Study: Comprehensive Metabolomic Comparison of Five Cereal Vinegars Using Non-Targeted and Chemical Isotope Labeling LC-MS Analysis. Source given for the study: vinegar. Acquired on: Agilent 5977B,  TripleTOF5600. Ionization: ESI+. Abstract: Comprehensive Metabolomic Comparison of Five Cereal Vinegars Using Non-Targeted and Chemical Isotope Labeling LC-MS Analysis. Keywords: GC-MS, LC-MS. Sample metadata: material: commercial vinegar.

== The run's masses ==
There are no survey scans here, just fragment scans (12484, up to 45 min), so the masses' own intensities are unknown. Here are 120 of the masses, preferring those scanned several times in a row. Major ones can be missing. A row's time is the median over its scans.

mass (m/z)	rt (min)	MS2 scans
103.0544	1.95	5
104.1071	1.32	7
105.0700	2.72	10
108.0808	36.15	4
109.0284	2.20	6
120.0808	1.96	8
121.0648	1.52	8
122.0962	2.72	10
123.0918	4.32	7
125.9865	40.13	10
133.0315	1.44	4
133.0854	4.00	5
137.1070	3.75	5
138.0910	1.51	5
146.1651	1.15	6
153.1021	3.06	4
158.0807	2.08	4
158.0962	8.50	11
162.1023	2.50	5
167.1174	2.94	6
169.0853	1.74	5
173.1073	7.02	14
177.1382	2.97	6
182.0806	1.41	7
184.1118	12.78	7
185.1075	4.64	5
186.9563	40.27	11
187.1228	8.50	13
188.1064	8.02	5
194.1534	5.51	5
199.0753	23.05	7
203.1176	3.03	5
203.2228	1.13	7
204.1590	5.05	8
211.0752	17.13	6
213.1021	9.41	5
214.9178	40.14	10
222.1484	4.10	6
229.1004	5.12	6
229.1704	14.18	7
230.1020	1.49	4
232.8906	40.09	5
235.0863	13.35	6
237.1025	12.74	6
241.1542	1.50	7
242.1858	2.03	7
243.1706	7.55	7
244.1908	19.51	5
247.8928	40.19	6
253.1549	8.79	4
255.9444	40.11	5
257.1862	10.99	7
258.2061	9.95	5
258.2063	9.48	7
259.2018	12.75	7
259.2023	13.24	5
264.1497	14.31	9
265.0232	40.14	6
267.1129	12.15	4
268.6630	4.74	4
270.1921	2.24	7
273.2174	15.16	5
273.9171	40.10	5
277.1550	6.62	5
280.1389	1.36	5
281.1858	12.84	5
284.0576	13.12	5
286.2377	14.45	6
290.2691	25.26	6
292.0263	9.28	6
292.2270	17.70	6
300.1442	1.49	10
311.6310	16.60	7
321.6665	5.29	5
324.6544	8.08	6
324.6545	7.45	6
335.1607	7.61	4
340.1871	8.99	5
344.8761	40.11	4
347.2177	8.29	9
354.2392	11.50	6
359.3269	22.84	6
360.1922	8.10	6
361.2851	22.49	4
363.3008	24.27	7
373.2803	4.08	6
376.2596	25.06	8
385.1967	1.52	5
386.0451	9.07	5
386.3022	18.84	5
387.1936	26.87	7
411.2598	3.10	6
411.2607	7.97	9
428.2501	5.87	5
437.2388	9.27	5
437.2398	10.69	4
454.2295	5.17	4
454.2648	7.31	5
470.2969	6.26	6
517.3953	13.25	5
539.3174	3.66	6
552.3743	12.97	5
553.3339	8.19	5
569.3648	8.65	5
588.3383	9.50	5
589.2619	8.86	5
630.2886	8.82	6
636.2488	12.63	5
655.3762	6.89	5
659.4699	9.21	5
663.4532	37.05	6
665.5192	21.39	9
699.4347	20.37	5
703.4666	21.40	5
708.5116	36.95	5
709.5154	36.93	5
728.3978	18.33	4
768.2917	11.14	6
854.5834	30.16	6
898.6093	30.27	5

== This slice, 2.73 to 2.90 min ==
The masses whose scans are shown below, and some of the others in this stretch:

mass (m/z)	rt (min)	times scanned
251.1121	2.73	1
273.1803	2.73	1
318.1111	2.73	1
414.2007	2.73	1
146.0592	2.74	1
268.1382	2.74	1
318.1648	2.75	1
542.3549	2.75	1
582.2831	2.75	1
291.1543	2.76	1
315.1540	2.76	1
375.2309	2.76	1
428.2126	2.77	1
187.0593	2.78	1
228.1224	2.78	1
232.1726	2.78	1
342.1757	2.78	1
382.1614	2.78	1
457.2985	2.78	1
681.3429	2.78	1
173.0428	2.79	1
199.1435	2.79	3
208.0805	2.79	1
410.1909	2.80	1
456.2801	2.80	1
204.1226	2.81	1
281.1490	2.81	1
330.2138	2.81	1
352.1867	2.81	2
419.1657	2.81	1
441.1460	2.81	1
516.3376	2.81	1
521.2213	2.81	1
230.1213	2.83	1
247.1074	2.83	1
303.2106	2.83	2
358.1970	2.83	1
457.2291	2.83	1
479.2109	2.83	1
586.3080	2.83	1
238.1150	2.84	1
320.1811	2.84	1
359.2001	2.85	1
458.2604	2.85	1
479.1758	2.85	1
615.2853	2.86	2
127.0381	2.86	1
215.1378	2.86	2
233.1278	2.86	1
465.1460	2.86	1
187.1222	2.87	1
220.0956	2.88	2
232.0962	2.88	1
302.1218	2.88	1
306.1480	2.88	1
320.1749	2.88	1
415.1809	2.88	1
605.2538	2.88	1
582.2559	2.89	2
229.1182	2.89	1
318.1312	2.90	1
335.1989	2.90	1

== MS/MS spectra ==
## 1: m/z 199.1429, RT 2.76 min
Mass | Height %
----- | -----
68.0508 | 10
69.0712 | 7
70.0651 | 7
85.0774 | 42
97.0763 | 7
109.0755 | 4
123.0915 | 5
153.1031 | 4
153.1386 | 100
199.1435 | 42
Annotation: C10H19N2O2+; most likely C10H18N2O2 as [M+H]+. No structure assigned.
Structure candidates for C10H18N2O2 [M+H]+, most likely first: CCC(C)C(NC1=NCCC1)C(=O)O (in silico), p=0.15; 3-methyl-2-(3-methyl-2H-imidazol-1-yl)pentanoic acid, CCC(C)C(C(=O)O)N1C=CN(C)C1, p=0.03; CCC(C)C(NCCCC#N)C(=O)O (in silico), p=0.03; something else, p=0.79
Peaks: m/z 70.0651 C4H8N+ (loss of C6H11NO2); m/z 97.0763 C5H9N2+ (loss of C5H10O2); m/z 123.0915 C7H11N2+ (loss of C3H8O2); m/z 153.1386 C9H17N2+ (loss of CH2O2); m/z 199.1435 precursor

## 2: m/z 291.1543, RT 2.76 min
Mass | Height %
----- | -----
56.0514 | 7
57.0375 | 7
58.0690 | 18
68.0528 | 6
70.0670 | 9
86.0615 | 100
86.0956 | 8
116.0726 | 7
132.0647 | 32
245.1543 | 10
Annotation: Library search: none. No confident formula. By mass alone: 132.0647 C5H10NO3+, 86.0956 C5H12N+.

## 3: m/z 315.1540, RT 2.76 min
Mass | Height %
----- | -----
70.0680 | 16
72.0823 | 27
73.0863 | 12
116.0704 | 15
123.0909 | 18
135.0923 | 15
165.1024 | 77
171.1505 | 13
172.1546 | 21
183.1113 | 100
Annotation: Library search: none. No confident formula. Neutral losses: C5H8O4 to 183.1113, C6H12O6 to 135.0923. By mass alone: 172.1546 C7H18N5+, 171.1505 C9H19N2O+, 116.0704 C5H10NO2+.

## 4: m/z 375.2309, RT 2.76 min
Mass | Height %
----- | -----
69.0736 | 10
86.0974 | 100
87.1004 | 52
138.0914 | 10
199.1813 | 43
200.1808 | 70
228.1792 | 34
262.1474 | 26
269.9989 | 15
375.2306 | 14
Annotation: Tentative composition C17H32N3O6+. What was isolated is the M+1 isotope of that ion.

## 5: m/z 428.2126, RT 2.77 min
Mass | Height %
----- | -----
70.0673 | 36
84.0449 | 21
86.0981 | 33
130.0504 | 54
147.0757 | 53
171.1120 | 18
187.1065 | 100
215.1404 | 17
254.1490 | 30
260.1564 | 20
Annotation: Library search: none. No confident formula. By mass alone: 147.0757 C5H11N2O3+, 130.0504 C5H8NO3+, 84.0449 C4H6NO+.

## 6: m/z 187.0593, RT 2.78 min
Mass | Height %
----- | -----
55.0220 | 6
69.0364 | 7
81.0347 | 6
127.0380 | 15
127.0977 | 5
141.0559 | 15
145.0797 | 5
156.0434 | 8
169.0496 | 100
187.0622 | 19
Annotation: C8H11O5+; most likely C8H10O5 as [M+H]+. No structure assigned.
Peaks: m/z 81.0347 C5H5O+ (loss of C3H6O4); m/z 127.0380 C6H7O3+ (loss of C2H4O2); m/z 141.0559 C7H9O3+ (loss of CH2O2); m/z 169.0496 C8H9O4+ (loss of H2O); m/z 187.0622 precursor

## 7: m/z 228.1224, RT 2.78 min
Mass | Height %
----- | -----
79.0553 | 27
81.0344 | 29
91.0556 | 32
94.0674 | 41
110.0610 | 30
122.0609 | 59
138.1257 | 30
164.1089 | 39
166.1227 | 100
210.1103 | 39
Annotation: C11H18NO4+; most likely C11H17NO4 as [M+H]+. No structure assigned.
Peaks: m/z 79.0553 C6H7+ (loss of C5H11NO4); m/z 81.0344 C5H5O+ (loss of C6H13NO3); m/z 110.0610 C6H8NO+ (loss of C5H10O3); m/z 122.0609 C7H8NO+ (loss of C4H10O3); m/z 166.1227 C10H16NO+ (loss of CH2O3)

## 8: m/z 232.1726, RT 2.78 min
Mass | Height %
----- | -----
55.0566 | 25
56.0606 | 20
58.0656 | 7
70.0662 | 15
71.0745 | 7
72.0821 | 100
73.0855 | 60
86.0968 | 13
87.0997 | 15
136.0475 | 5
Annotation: Tentative composition C11H23N2O3+. What was isolated is the M+1 isotope of that ion.

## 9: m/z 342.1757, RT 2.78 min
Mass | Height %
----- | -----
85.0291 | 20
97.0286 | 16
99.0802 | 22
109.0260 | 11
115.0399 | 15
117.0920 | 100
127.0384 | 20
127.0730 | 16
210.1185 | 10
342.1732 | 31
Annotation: Tentative composition C13H28NO9+.
Peaks: m/z 85.0291 C4H5O2+; m/z 97.0286 C5H5O2+; m/z 99.0802 C6H11O+; m/z 115.0399 C5H7O3+; m/z 117.0920 C6H13O2+; m/z 127.0384 C6H7O3+; m/z 342.1732 precursor

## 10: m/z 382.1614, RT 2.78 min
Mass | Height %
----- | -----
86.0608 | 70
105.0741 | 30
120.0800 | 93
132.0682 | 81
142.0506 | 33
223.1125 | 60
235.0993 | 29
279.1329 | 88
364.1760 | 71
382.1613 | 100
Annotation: Tentative composition C17H24N3O7+. The call may need more than this one scan.
Structure candidates for C17H23N3O7 [M+H]+, most likely first: Phe-Glu-Ser, NC(Cc1ccccc1)C(=O)NC(CCC(=O)O)C(=O)NC(CO)C(=O)O, p=0.11; Glu-Phe-Ser, NC(CCC(=O)O)C(=O)NC(Cc1ccccc1)C(=O)NC(CO)C(=O)O, p=0.05; something else, p=0.84
Peaks: m/z 86.0608 C4H8NO+; m/z 120.0800 C8H10N+; m/z 132.0682 C8H8N2+•; m/z 142.0506 C6H8NO3+; m/z 223.1125 C16H15O+; m/z 235.0993 C16H13NO+•; m/z 279.1329 C14H19N2O4+ (loss of C3H5NO3); m/z 382.1613 precursor

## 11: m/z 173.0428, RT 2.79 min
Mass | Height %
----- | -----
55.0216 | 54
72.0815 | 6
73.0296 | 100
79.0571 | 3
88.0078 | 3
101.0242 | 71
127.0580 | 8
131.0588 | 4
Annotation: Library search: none. No confident formula. By mass alone: 73.0296 C3H5O2+.

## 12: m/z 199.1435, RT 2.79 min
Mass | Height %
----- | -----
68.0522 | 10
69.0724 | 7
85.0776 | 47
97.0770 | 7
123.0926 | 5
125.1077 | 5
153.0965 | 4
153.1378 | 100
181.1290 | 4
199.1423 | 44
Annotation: C10H19N2O2+; most likely C10H18N2O2 as [M+H]+. No structure assigned. Likely class: Carboxylic acids and derivatives. A better scan would help confirm this.
Structure candidates for C10H18N2O2 [M+H]+, most likely first: 2-(3-cyanopropylamino)-4-methylpentanoic acid, CC(C)CC(NCCCC#N)C(=O)O, p=0.38; 2-(3,4-dihydro-2H-pyrrol-5-ylamino)-4-methylpentanoic acid, CC(C)CC(NC1=NCCC1)C(=O)O, p=0.21; something else, p=0.41
Peaks: m/z 97.0770 C5H9N2+ (loss of C5H10O2); m/z 123.0926 C7H11N2+ (loss of C3H8O2); m/z 125.1077 C7H13N2+ (loss of C3H6O2); m/z 153.1378 C9H17N2+ (loss of CH2O2); m/z 199.1423 precursor

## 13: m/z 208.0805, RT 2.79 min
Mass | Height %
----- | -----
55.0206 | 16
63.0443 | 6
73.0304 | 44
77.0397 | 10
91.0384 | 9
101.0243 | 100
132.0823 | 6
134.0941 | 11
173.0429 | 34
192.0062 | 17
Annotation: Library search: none. No confident formula. Neutral losses: H2O + NH3 to 173.0429. By mass alone: 91.0384 C3H7O3+, 77.0397 C6H5+, 63.0443 C2H7O2+.

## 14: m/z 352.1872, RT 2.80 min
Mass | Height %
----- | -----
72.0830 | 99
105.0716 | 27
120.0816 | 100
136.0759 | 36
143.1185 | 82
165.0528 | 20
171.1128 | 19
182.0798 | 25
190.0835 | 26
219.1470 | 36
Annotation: C17H26N3O5+; most likely C17H25N3O5 as [M+H]+. No structure assigned.
Structure candidates for C17H25N3O5 [M+H]+, most likely first: Val-Ala-Tyr, CC(NC(=O)C(N)C(C)C)C(=O)NC(Cc1ccc(O)cc1)C(=O)O, p=0.16; something else, p=0.84
Peaks: m/z 120.0816 C8H10N+; m/z 136.0759 C8H10NO+; m/z 143.1185 C7H15N2O+; m/z 165.0528 C7H7N3O2+•; m/z 171.1128 C8H15N2O2+ (loss of C9H11NO3); m/z 182.0798 C9H12NO3+ (loss of C8H14N2O2)

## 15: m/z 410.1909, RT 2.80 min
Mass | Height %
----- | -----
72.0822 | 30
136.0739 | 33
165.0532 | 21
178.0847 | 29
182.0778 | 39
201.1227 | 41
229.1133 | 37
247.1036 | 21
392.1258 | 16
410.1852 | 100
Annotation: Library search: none. No confident formula.

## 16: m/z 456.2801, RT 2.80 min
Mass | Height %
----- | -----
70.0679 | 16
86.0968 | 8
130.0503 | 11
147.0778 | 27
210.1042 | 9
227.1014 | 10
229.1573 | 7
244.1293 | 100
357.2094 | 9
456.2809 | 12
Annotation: C21H38N5O6+; most likely C21H37N5O6 as [M+H]+. No structure assigned.
Structure candidates for C21H37N5O6 [M+H]+, most likely first: CC(C)CC(N)C(=O)NC(C(=O)N1CCCC1C(=O)NC(CCC(N)=O)C(=O)O)C(C)C (in silico), p=0.07; CCC(C)C(N)C(=O)NC(C(=O)N1CCCC1C(=O)NC(CCC(N)=O)C(=O)O)C(C)C (in silico), p=0.04; something else, p=0.89
Peaks: m/z 86.0968 C5H12N+; m/z 130.0503 C5H8NO3+; m/z 244.1293 C10H18N3O4+; m/z 456.2809 precursor

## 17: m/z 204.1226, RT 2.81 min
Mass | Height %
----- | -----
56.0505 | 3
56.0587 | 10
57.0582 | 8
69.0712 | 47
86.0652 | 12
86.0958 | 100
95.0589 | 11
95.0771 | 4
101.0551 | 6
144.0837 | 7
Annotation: Tentative composition C9H18NO4+.
Peaks: m/z 86.0958 C5H12N+ (loss of C4H6O4)

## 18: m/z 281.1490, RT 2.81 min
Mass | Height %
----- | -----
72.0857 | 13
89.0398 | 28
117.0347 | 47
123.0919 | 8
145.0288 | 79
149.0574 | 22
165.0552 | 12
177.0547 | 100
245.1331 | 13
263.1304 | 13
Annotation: Tentative composition C14H21N2O4+.
Structure candidates for C14H20N2O4 [M+H]+, most likely first: COc1cc(C=CC(=O)NCC(O)CCN)ccc1O, p=0.08; COc1cc(C=CC(O)=NCCC(O)CN)ccc1O, p=0.08; COc1cc(C=CC(=O)N(O)CCCCN)ccc1O, p=0.04; something else, p=0.80
Peaks: m/z 89.0398 C7H5+ (loss of C7H16N2O4); m/z 117.0347 C8H5O+ (loss of C6H16N2O3); m/z 123.0919 C7H11N2+ (loss of C7H10O4); m/z 145.0288 C9H5O2+; m/z 165.0552 C9H9O3+ (loss of C5H12N2O); m/z 177.0547 C10H9O3+ (loss of C4H12N2O)

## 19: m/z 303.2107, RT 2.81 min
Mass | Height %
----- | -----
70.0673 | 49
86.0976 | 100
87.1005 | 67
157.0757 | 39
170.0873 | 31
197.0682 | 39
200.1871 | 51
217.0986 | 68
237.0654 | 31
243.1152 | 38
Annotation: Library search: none. No confident formula. By mass alone: 86.0976 C5H12N+.

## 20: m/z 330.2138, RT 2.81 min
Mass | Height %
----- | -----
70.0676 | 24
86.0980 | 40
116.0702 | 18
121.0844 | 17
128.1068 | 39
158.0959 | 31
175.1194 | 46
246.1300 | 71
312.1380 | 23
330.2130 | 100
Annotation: Composition C14H28N5O4+; not identified further. A better scan would help confirm this.

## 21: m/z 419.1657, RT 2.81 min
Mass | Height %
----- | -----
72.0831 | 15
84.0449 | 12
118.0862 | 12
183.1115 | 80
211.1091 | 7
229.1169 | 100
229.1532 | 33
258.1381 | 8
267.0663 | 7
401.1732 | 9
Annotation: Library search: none. No confident formula. By mass alone: 118.0862 C5H12NO2+, 84.0449 C4H6NO+.

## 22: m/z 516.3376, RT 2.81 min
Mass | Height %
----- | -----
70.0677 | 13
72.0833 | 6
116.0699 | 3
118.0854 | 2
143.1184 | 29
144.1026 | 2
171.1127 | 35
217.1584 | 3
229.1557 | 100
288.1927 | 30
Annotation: Tentative composition C24H46N5O7+. The call may need more than this one scan.
Peaks: m/z 143.1184 C7H15N2O+; m/z 171.1127 C8H15N2O2+; m/z 229.1557 C11H21N2O3+; m/z 288.1927 C13H26N3O4+

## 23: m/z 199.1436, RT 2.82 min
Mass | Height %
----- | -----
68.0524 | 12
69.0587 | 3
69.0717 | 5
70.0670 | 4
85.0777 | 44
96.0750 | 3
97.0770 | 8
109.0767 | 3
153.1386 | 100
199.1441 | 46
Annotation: C10H19N2O2+; most likely C10H18N2O2 as [M+H]+. No structure assigned. Likely class: Carboxylic acids and derivatives. A better scan would help confirm this.
Structure candidates for C10H18N2O2 [M+H]+, most likely first: 2-(3-cyanopropylamino)-4-methylpentanoic acid, CC(C)CC(NCCCC#N)C(=O)O, p=0.38; 2-(3,4-dihydro-2H-pyrrol-5-ylamino)-4-methylpentanoic acid, CC(C)CC(NC1=NCCC1)C(=O)O, p=0.21; something else, p=0.41
Peaks: m/z 97.0770 C5H9N2+ (loss of C5H10O2); m/z 153.1386 C9H17N2+ (loss of CH2O2); m/z 199.1441 precursor

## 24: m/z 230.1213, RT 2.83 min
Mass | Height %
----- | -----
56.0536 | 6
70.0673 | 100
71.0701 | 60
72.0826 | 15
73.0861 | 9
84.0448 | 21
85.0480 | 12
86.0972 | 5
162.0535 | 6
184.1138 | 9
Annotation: Composition C10H17N2O4+; not identified further. What was isolated is the M+1 isotope of that ion.

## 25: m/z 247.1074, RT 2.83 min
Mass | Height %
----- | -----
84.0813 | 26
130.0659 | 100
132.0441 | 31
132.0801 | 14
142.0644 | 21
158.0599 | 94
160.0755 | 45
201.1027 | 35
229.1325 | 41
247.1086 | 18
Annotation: Composition C13H15N2O3+; not identified further. Likely class: Carboxylic acids and derivatives.
Peaks: m/z 84.0813 C5H10N+ (loss of C8H5NO3); m/z 130.0659 C9H8N+ (loss of C4H7NO3); m/z 132.0441 C8H6NO+ (loss of C5H9NO2); m/z 132.0801 C9H10N+ (loss of C4H5NO3); m/z 142.0644 C10H8N+ (loss of C3H7NO3); m/z 158.0599 C10H8NO+ (loss of C3H7NO2); m/z 160.0755 C10H10NO+ (loss of C3H5NO2); m/z 201.1027 C12H13N2O+ (loss of CH2O2); m/z 247.1086 precursor

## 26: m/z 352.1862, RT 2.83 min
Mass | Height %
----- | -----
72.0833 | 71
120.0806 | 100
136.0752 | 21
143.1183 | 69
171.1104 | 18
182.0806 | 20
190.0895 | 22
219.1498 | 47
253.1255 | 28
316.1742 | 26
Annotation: C17H26N3O5+; most likely C17H25N3O5 as [M+H]+. No structure assigned.
Structure candidates for C17H25N3O5 [M+H]+, most likely first: Ala-Val-Tyr, CC(N)C(=O)NC(C(=O)NC(Cc1ccc(O)cc1)C(=O)O)C(C)C, p=0.10; Val-Ala-Tyr, CC(NC(=O)C(N)C(C)C)C(=O)NC(Cc1ccc(O)cc1)C(=O)O, p=0.09; Gly-Leu-Tyr, CC(C)CC(NC(=O)CN)C(=O)NC(Cc1ccc(O)cc1)C(=O)O, p=0.06; Val-Phe-Ser, CC(C)C(N)C(=O)NC(Cc1ccccc1)C(=O)NC(CO)C(=O)O, p=0.05; Phe-Val-Ser, CC(C)C(NC(=O)C(N)Cc1ccccc1)C(=O)NC(CO)C(=O)O, p=0.04; something else, p=0.66
Peaks: m/z 120.0806 C8H10N+; m/z 136.0752 C8H10NO+; m/z 143.1183 C7H15N2O+; m/z 182.0806 C9H12NO3+ (loss of C8H14N2O2); m/z 219.1498 C13H19N2O+ (loss of C4H7NO4)

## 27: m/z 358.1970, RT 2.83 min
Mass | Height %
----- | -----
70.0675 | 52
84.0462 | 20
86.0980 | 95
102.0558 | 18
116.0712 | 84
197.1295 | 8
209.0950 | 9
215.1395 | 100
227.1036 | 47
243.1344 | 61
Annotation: C16H28N3O6+; most likely C16H27N3O6 as [M+H]+. No structure assigned. Likely class: Carboxylic acids and derivatives.
Structure candidates for C16H27N3O6 [M+H]+, most likely first: Glu-Ile-Pro, CCC(C)C(NC(=O)C(N)CCC(=O)O)C(=O)N1CCCC1C(=O)O, p=0.05; Glu-Leu-Pro, CC(C)CC(NC(=O)C(N)CCC(=O)O)C(=O)N1CCCC1C(=O)O, p=0.05; Ile-Glu-Pro, CCC(C)C(N)C(=O)NC(CCC(=O)O)C(=O)N1CCCC1C(=O)O, p=0.04; Leu-Glu-Pro, CC(C)CC(N)C(=O)NC(CCC(=O)O)C(=O)N1CCCC1C(=O)O, p=0.04; something else, p=0.82
Peaks: m/z 102.0558 C4H8NO2+; m/z 116.0712 C5H10NO2+; m/z 197.1295 C10H17N2O2+ (loss of C6H11NO4); m/z 215.1395 C10H19N2O3+ (loss of C6H9NO3); m/z 227.1036 C10H15N2O4+ (loss of C6H13NO2); m/z 243.1344 C11H19N2O4+ (loss of C5H9NO2)

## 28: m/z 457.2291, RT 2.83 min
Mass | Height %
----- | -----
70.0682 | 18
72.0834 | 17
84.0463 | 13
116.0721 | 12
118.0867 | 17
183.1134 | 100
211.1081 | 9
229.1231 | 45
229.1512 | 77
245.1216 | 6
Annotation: C20H33N4O8+; most likely C20H32N4O8 as [M+H]+. No structure assigned.
Peaks: m/z 118.0867 C5H12NO2+; m/z 183.1134 C9H15N2O2+; m/z 211.1081 C10H15N2O3+; m/z 229.1231 C15H17O2+

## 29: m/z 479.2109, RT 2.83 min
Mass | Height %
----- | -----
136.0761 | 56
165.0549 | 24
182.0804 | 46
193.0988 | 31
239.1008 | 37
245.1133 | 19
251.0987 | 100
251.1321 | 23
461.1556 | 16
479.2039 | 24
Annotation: Comes out with scan 28, and the two masses fit one molecule, C20H32N4O8, as [M+H]+ there and [M+Na]+ here. So this ion is probably C20H32N4NaO8+.
Peaks: m/z 136.0761 C8H10NO+; m/z 165.0549 C9H9O3+; m/z 182.0804 C9H12NO3+; m/z 239.1008 C9H16N2NaO4+; m/z 251.1321 C17H17NO+•

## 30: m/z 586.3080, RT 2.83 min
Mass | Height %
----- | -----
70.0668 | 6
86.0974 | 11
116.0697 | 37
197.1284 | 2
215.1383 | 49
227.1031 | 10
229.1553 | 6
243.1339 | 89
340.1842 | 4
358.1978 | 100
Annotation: C26H44N5O10+; most likely C26H43N5O10 as [M+H]+. No structure assigned.
Peaks: m/z 86.0974 C5H12N+; m/z 116.0697 C5H10NO2+; m/z 215.1383 C10H19N2O3+; m/z 227.1031 C10H15N2O4+; m/z 229.1553 C11H21N2O3+; m/z 243.1339 C11H19N2O4+; m/z 358.1978 C16H28N3O6+

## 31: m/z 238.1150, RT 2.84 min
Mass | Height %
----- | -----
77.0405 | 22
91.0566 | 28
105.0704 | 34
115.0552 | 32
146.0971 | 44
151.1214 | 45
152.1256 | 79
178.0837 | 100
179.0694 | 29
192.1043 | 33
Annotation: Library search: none. No confident formula.

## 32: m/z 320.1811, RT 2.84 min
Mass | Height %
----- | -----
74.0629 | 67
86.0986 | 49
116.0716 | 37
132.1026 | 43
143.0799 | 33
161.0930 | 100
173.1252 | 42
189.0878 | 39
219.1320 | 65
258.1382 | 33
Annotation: Tentative composition C13H26N3O6+. The call may need more than this one scan.

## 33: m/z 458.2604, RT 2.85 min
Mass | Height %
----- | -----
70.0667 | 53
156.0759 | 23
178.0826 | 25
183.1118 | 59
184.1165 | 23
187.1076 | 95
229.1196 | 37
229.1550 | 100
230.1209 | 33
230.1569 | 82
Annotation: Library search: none. No confident formula.

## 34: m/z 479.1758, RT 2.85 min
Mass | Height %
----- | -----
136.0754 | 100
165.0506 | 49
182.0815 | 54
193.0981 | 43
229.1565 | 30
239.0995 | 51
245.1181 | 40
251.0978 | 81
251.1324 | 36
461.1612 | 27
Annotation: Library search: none. Formula candidates: C21H27N4O9+, score 0.16.

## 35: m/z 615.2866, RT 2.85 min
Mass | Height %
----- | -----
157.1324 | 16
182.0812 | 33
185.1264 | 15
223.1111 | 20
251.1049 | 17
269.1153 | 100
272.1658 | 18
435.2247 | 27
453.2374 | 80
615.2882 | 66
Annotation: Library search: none. No confident formula. Neutral losses: C6H10O5 to 453.2374, C6H12O6 to 435.2247.

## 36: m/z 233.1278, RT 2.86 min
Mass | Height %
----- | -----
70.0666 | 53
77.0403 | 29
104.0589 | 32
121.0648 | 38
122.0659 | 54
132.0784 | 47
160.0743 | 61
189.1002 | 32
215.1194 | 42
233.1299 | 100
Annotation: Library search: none. No confident formula.

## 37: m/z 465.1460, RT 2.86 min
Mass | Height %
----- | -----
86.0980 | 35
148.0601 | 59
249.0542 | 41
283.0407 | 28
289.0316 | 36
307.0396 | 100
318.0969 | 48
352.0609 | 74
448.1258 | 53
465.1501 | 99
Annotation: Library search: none. No confident formula.

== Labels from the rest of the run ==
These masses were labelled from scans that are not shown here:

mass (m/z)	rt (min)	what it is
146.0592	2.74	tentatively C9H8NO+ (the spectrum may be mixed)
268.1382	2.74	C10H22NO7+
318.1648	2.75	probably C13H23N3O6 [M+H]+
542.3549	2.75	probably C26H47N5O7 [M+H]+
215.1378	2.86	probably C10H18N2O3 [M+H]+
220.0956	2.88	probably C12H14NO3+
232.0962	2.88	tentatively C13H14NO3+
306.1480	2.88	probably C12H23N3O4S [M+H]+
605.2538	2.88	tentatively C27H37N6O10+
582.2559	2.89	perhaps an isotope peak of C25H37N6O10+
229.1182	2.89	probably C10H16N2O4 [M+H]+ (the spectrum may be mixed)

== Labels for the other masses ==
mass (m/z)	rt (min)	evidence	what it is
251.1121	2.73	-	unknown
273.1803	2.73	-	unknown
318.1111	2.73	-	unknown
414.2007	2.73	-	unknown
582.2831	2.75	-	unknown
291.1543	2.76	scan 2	unknown
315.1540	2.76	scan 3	unknown
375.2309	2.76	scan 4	perhaps an isotope peak of C17H32N3O6+
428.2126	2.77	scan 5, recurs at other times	unknown (perhaps background, or a peak's tail)
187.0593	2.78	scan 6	probably C8H10O5 [M+H]+
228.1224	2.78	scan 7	probably C11H17NO4 [M+H]+
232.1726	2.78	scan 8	perhaps an isotope peak of C11H23N2O3+
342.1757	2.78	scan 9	tentatively C13H28NO9+
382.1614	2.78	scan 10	tentatively C17H24N3O7+
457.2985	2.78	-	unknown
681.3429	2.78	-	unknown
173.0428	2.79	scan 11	unknown
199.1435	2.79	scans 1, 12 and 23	probably C10H18N2O2 [M+H]+
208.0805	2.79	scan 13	unknown
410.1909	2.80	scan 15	unknown
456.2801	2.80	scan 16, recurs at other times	probably C21H37N5O6 [M+H]+ (perhaps background, or a peak's tail)
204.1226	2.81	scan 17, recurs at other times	tentatively C9H18NO4+ (perhaps background, or a peak's tail)
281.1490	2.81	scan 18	tentatively C14H21N2O4+
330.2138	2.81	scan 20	probably C14H28N5O4+
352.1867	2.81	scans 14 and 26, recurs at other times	probably C17H25N3O5 [M+H]+ (perhaps background, or a peak's tail)
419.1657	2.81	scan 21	unknown
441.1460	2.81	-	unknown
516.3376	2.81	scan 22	tentatively C24H46N5O7+
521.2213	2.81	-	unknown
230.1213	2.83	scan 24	perhaps an isotope peak of C10H17N2O4+
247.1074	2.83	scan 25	C13H15N2O3+
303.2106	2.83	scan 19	unknown
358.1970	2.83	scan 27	probably C16H27N3O6 [M+H]+
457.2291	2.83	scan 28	probably C20H32N4O8 [M+H]+
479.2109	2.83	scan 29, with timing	probably [M+Na]+ of the molecule that gives 457.2291 (C20H32N4O8)
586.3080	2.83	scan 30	probably C26H43N5O10 [M+H]+
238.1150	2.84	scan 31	unknown
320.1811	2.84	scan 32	tentatively C13H26N3O6+
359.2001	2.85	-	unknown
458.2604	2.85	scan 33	unknown
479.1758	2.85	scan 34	unknown
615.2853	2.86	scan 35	unknown
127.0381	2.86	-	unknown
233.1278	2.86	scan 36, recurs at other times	unknown (perhaps background, or a peak's tail)
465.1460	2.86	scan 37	unknown
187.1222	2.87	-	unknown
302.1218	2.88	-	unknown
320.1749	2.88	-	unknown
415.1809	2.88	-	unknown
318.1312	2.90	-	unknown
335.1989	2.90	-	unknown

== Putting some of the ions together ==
- At 2.83 min, 2 masses probably come from one molecule, C20H32N4O8: 457.2291 [M+H]+ and 479.2109 [M+Na]+.